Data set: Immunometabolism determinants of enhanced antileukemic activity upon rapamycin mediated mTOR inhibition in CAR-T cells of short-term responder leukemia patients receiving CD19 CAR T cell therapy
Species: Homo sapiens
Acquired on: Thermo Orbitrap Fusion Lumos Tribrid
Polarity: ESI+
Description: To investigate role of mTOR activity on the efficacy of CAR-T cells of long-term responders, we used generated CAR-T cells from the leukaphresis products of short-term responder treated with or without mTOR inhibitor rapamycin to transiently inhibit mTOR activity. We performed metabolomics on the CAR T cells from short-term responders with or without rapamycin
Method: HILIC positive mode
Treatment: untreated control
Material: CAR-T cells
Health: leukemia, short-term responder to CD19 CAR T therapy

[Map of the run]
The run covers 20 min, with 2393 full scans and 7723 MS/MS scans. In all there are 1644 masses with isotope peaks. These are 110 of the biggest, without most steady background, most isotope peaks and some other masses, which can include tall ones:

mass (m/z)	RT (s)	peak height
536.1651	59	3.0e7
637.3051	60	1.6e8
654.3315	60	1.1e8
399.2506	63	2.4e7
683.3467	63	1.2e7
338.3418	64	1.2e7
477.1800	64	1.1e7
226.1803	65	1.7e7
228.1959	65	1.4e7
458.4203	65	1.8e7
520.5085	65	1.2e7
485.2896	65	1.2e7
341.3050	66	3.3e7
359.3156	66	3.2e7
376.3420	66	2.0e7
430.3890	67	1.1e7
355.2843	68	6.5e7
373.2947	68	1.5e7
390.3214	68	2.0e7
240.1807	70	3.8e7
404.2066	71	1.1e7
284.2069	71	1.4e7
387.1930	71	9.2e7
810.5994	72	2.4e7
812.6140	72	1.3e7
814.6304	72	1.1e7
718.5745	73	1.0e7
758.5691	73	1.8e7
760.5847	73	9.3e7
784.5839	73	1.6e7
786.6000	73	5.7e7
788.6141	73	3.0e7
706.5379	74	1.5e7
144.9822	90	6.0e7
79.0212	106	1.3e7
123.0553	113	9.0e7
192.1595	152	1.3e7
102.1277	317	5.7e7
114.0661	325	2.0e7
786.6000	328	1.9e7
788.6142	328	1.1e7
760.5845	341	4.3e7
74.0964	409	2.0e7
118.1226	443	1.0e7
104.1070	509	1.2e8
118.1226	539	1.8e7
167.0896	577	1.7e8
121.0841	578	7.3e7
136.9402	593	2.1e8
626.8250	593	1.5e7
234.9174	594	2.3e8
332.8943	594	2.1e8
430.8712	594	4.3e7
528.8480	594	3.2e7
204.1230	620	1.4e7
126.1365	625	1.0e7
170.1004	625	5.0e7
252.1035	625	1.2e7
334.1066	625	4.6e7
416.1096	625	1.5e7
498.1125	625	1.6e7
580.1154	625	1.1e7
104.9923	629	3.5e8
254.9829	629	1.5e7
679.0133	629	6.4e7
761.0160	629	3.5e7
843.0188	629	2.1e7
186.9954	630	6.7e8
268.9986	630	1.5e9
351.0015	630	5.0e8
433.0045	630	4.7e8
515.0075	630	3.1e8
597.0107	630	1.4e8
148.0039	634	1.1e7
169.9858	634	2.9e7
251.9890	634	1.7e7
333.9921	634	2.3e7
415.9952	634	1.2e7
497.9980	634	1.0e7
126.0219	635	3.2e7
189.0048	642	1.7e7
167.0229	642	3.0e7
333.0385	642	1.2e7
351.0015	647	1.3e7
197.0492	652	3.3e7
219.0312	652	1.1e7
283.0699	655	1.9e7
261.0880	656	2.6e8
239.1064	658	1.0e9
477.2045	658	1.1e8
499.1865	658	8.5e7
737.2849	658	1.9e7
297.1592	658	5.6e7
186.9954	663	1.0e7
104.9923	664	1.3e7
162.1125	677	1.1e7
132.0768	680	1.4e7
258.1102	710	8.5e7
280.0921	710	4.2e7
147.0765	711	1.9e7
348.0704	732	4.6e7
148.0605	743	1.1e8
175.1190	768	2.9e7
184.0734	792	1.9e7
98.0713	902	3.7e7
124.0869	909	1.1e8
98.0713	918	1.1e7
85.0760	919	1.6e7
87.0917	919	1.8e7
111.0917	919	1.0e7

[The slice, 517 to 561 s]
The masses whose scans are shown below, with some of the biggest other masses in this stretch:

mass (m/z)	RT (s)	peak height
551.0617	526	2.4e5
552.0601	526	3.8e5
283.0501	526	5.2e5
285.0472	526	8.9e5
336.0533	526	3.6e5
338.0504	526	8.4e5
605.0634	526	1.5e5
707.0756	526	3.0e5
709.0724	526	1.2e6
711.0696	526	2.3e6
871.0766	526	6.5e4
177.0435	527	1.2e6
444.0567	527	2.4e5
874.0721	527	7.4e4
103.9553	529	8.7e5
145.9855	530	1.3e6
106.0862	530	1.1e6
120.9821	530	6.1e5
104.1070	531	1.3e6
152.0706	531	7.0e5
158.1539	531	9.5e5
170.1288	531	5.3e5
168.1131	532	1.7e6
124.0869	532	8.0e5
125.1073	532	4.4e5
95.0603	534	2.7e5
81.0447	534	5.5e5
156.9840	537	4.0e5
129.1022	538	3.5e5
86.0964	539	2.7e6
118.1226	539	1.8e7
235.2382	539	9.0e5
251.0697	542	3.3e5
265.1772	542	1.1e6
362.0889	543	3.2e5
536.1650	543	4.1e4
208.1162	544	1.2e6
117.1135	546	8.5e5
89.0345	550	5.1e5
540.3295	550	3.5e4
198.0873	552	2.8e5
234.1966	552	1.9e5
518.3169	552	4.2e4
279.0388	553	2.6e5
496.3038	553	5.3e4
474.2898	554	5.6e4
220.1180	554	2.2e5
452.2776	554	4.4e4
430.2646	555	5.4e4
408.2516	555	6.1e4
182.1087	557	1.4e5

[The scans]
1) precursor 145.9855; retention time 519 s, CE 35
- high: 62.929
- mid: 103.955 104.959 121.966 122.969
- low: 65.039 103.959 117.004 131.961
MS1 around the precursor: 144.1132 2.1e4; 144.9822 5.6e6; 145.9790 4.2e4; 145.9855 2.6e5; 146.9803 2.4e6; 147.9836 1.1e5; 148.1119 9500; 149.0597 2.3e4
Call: Likely inorganic or metal-containing ion.

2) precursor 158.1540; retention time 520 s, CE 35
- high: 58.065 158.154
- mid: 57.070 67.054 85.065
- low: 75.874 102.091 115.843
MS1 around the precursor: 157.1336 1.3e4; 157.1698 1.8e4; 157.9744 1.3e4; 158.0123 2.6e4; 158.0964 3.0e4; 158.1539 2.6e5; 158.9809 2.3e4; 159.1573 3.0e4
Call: Tentatively 2,2,6,6-Tetramethyl-4-piperidinol, CC1(C)CC(O)CC(C)(C)N1 or a related isomer (C9H19NO, [M+H]+).
Possible structures for C9H19NO [M+H]+ (probability): 2,2,6,6-Tetramethyl-4-piperidinol, CC1(C)CC(O)CC(C)(C)N1: 44%; other: 56%
Peak formulas, by exact mass: 57.070 C4H9+; 58.065 C3H8N+; 67.054 C5H7+; 85.065 C5H9O+ loss of C4H11N; 158.154 C9H20NO+ precursor

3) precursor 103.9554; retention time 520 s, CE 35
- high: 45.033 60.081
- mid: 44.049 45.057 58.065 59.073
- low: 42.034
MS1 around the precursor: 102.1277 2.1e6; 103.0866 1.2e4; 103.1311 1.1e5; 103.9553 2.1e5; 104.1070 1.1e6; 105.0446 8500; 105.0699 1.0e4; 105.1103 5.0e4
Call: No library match. No confident formula. The spectrum may be mixed.

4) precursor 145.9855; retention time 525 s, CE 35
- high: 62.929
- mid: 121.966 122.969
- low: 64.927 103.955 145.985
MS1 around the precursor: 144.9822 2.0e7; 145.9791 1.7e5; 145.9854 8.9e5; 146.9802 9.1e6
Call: Likely inorganic or metal-containing ion.

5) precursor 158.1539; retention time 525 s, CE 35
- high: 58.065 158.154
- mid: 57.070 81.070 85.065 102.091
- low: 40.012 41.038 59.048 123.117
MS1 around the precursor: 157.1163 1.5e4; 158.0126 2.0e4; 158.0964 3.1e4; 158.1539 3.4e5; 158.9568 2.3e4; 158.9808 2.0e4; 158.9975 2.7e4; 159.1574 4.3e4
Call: Tentatively 2,2,6,6-Tetramethyl-4-piperidinol, CC1(C)CC(O)CC(C)(C)N1 or a related isomer (C9H19NO, [M+H]+).
Possible structures for C9H19NO [M+H]+ (probability): 2,2,6,6-Tetramethyl-4-piperidinol, CC1(C)CC(O)CC(C)(C)N1: 45%; other: 55%
Peak formulas, by exact mass: 41.038 C3H5+; 57.070 C4H9+; 58.065 C3H8N+; 81.070 C6H9+; 85.065 C5H9O+ loss of C4H11N; 102.091 C5H12NO+ loss of C4H8; 123.117 C9H15+ loss of H2O + NH3; 158.154 C9H20NO+ precursor

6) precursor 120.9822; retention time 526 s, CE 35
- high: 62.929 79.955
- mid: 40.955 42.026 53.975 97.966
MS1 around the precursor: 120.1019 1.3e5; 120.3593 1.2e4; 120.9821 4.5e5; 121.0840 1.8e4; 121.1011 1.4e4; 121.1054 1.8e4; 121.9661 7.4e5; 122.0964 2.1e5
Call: Likely inorganic or metal-containing ion. A better scan would help confirm this.

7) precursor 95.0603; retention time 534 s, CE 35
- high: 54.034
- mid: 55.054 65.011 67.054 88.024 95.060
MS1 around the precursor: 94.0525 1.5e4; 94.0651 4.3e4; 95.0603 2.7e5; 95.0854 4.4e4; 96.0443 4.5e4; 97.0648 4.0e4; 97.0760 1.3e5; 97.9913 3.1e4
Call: The ion is C5H7N2+. Possibly formed in the source.
Peak formulas, by exact mass: 54.034 C3H4N+ loss of C2H3N; 55.054 C4H7+ loss of CN2; 95.060 C5H7N2+ precursor

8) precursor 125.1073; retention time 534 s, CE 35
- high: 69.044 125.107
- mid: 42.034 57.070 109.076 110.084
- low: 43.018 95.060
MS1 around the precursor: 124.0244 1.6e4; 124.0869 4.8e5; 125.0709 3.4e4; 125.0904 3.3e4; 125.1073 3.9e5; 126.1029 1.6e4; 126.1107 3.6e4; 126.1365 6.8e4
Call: The ion is C7H13N2+. Likely class: Azoles.
Peak formulas, by exact mass: 42.034 C2H4N+ loss of C5H9N; 57.070 C4H9+ loss of C3H4N2; 69.044 C3H5N2+ loss of C4H8; 95.060 C5H7N2+ loss of C2H6; 109.076 C6H9N2+ loss of CH4; 125.107 C7H13N2+ precursor

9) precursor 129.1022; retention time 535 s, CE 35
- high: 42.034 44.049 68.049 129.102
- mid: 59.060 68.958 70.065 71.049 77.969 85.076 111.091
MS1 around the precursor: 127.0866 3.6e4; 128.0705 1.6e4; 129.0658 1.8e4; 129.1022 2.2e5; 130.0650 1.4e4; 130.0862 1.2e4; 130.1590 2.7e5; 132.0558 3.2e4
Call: Likely formula C6H12N2O ([M+H]+, ion C6H13N2O+).
Possible structures for C6H12N2O [M+H]+ (probability): CC1=NC(C)CC(O)N1 (in silico): 10%; N-ethenyl-2-hydroxy-N'-methylpropanimidamide, C=CNC(=NC)C(C)O: 4%; other: 86%
Peak formulas, by exact mass: 42.034 C2H4N+ loss of C4H9NO; 44.049 C2H6N+ loss of C4H7NO; 59.060 C2H7N2+ loss of C4H6O; 68.049 C4H6N+ loss of C2H7NO; 70.065 C4H8N+ loss of C2H5NO; 71.049 C4H7O+ loss of C2H6N2; 85.076 C4H9N2+ loss of C2H4O; 111.091 C6H11N2+ loss of H2O; 129.102 C6H13N2O+ precursor

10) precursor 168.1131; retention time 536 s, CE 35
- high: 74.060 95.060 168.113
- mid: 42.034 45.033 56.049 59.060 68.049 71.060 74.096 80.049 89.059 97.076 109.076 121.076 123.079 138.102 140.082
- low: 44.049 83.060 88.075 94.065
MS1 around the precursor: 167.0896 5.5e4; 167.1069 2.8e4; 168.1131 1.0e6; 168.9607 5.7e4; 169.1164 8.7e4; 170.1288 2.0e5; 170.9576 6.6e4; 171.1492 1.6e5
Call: The ion is C8H14N3O+.
Peak formulas, by exact mass: 42.034 C2H4N+; 44.049 C2H6N+; 45.033 C2H5O+; 56.049 C3H6N+; 59.060 C2H7N2+; 68.049 C4H6N+; 71.060 C3H7N2+ loss of C5H7NO; 74.060 C3H8NO+ loss of C5H6N2; 74.096 C4H12N+ loss of C4H2N2O; 80.049 C5H6N+ loss of C3H8N2O; 83.060 C4H7N2+ loss of C4H7NO; 88.075 C4H10NO+ loss of C4H4N2; 94.065 C6H8N+ loss of C2H6N2O; 95.060 C5H7N2+ loss of C3H7NO; 97.076 C5H9N2+ loss of C3H5NO; 109.076 C6H9N2+ loss of C2H5NO; 121.076 C7H9N2+ loss of CH5NO; 123.079 C6H9N3+•; 138.102 C7H12N3+ loss of CH2O; 140.082 C6H10N3O+ loss of C2H4; 168.113 C8H14N3O+ precursor

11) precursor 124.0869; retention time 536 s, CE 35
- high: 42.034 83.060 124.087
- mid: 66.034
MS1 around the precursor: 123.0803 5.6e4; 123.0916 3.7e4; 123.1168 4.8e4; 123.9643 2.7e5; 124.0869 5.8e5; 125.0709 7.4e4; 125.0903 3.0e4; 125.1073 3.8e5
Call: The ion is C6H10N3+.
Peak formulas, by exact mass: 42.034 C2H4N+ loss of C4H6N2; 66.034 C4H4N+ loss of C2H6N2; 83.060 C4H7N2+ loss of C2H3N; 124.087 C6H10N3+ precursor

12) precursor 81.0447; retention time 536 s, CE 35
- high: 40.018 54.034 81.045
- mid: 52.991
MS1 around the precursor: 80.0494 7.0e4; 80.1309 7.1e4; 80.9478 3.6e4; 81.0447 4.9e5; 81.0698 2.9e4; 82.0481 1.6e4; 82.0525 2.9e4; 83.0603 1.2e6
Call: The ion is C4H5N2+.
Peak formulas, by exact mass: 40.018 C2H2N+ loss of C2H3N; 54.034 C3H4N+ loss of HCN; 81.045 C4H5N2+ precursor

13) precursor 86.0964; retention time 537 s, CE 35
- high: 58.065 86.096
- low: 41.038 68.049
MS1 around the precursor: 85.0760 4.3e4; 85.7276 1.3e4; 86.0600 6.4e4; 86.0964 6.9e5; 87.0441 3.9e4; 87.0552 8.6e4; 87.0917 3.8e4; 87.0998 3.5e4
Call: The ion is C5H12N+.
Peak formulas, by exact mass: 41.038 C3H5+ loss of C2H7N; 58.065 C3H8N+ loss of C2H4; 86.096 C5H12N+ precursor

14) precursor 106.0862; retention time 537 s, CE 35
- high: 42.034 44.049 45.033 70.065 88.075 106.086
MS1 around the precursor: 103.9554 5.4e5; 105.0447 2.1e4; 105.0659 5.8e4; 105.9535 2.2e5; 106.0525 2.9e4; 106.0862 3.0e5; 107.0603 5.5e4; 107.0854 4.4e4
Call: Diethanolamine, C4H11NO2, [M+H]+, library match (level 2). SMILES OCCNCCO.
Peak formulas, by exact mass: 42.034 C2H4N+; 44.049 C2H6N+ loss of C2H6O2; 45.033 C2H5O+ loss of C2H7NO; 70.065 C4H8N+ loss of 2 H2O; 88.075 C4H10NO+ loss of H2O; 106.086 C4H12NO2+ precursor

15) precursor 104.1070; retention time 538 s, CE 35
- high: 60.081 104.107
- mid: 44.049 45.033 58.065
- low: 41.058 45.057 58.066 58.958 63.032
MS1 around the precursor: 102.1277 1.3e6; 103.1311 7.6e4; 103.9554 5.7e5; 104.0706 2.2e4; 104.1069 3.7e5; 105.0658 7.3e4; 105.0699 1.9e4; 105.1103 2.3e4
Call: Level 2: Choline | C5H14NO | [M]+ | C[N+](C)(C)CCO.
Peak formulas, by exact mass: 44.049 C2H6N+ loss of C3H8O; 45.033 C2H5O+ loss of C3H9N; 58.065 C3H8N+ dimethyliminium; 60.081 C3H10N+ protonated trimethylamine; 104.107 C5H14NO+ precursor

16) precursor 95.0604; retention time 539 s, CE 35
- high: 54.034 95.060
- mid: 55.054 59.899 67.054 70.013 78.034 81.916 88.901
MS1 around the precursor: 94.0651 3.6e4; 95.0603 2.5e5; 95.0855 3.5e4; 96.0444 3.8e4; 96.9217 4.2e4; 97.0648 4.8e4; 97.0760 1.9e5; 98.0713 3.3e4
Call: The ion is C5H7N2+.
Peak formulas, by exact mass: 54.034 C3H4N+ loss of C2H3N; 55.054 C4H7+ loss of CN2; 78.034 C5H4N+ loss of NH3; 95.060 C5H7N2+ precursor

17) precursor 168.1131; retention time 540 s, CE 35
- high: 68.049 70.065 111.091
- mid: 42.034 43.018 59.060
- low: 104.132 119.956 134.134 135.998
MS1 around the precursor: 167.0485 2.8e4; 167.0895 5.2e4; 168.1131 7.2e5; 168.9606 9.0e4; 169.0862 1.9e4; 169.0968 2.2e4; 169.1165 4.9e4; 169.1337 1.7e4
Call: The ion is C8H14N3O+.
Peak formulas, by exact mass: 42.034 C2H4N+; 43.018 C2H3O+; 59.060 C2H7N2+; 68.049 C4H6N+; 70.065 C4H8N+ loss of C4H6N2O; 111.091 C6H11N2+ loss of C2H3NO

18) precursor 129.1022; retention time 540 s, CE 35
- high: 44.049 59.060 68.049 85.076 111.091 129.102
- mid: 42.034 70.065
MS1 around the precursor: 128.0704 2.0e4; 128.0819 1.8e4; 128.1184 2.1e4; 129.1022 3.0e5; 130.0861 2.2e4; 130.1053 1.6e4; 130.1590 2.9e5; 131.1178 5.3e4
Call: Likely formula C6H12N2O ([M+H]+, ion C6H13N2O+).
Possible structures for C6H12N2O [M+H]+ (probability): CC1=NC(C)CC(O)N1 (in silico): 10%; N-ethenyl-2-hydroxy-N'-methylpropanimidamide, C=CNC(=NC)C(C)O: 4%; other: 86%
Peak formulas, by exact mass: 42.034 C2H4N+ loss of C4H9NO; 44.049 C2H6N+ loss of C4H7NO; 59.060 C2H7N2+ loss of C4H6O; 68.049 C4H6N+ loss of C2H7NO; 70.065 C4H8N+ loss of C2H5NO; 85.076 C4H9N2+ loss of C2H4O; 111.091 C6H11N2+ loss of H2O; 129.102 C6H13N2O+ precursor

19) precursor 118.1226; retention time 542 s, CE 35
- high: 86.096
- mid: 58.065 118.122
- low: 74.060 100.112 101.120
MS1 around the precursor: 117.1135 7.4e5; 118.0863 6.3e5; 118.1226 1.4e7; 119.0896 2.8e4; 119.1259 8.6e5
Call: The ion is C6H16NO+.
Peak formulas, by exact mass: 58.065 C3H8N+ loss of C3H8O; 86.096 C5H12N+ loss of CH4O; 118.122 C6H16NO+ precursor

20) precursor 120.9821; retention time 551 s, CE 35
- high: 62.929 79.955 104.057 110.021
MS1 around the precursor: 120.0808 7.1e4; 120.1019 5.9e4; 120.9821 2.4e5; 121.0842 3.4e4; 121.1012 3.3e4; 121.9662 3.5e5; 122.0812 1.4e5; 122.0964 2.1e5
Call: Likely inorganic or metal-containing ion.

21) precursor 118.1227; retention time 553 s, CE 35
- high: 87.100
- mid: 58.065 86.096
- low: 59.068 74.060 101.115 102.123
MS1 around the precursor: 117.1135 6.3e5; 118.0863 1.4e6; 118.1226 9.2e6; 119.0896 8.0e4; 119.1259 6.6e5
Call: Tentative composition C6H16NO+. Some main peaks are unassigned, so the spectrum may be mixed.

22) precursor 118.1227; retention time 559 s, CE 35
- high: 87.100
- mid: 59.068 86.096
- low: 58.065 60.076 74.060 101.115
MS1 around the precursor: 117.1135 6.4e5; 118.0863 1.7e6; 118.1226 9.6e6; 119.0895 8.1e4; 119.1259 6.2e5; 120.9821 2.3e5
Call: Tentative composition C6H16NO+. Some main peaks are unassigned, so the spectrum may be mixed.

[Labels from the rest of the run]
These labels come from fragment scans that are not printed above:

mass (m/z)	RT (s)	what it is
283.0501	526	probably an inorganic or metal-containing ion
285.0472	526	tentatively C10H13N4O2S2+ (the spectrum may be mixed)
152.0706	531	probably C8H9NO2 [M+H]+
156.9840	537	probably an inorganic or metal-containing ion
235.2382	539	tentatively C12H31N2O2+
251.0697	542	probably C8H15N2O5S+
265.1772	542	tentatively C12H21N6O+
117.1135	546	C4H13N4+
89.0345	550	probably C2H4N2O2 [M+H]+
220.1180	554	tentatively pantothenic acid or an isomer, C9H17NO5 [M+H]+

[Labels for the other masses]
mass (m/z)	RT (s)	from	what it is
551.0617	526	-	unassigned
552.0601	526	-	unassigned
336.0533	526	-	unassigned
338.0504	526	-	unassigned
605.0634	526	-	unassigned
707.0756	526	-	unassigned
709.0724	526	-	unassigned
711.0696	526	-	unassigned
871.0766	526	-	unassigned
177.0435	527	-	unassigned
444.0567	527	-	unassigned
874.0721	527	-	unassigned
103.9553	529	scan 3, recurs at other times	unassigned (perhaps background, or a peak's tail)
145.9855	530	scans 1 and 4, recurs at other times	probably an inorganic or metal-containing ion (perhaps background, or a peak's tail)
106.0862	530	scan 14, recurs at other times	putatively Diethanolamine, C4H11NO2 [M+H]+, usually a lab contaminant (perhaps background, or a peak's tail)
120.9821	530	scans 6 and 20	probably an inorganic or metal-containing ion
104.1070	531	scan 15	putatively Choline, C5H14NO [M]+
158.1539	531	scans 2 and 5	tentatively 2,2,6,6-Tetramethyl-4-piperidinol or an isomer, C9H19NO [M+H]+, usually a lab contaminant
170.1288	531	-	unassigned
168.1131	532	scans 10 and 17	C8H14N3O+
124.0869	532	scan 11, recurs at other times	C6H10N3+ (perhaps background, or a peak's tail)
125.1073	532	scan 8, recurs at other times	C7H13N2+ (perhaps background, or a peak's tail)
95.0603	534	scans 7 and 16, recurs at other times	C5H7N2+ (perhaps background, or a peak's tail)
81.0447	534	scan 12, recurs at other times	C4H5N2+ (perhaps background, or a peak's tail)
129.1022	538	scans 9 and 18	probably C6H12N2O [M+H]+
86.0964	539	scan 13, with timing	C5H12N+, probably an in-source fragment of the molecule that gives 118.1226 (C6H16NO+)
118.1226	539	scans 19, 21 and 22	C6H16NO+
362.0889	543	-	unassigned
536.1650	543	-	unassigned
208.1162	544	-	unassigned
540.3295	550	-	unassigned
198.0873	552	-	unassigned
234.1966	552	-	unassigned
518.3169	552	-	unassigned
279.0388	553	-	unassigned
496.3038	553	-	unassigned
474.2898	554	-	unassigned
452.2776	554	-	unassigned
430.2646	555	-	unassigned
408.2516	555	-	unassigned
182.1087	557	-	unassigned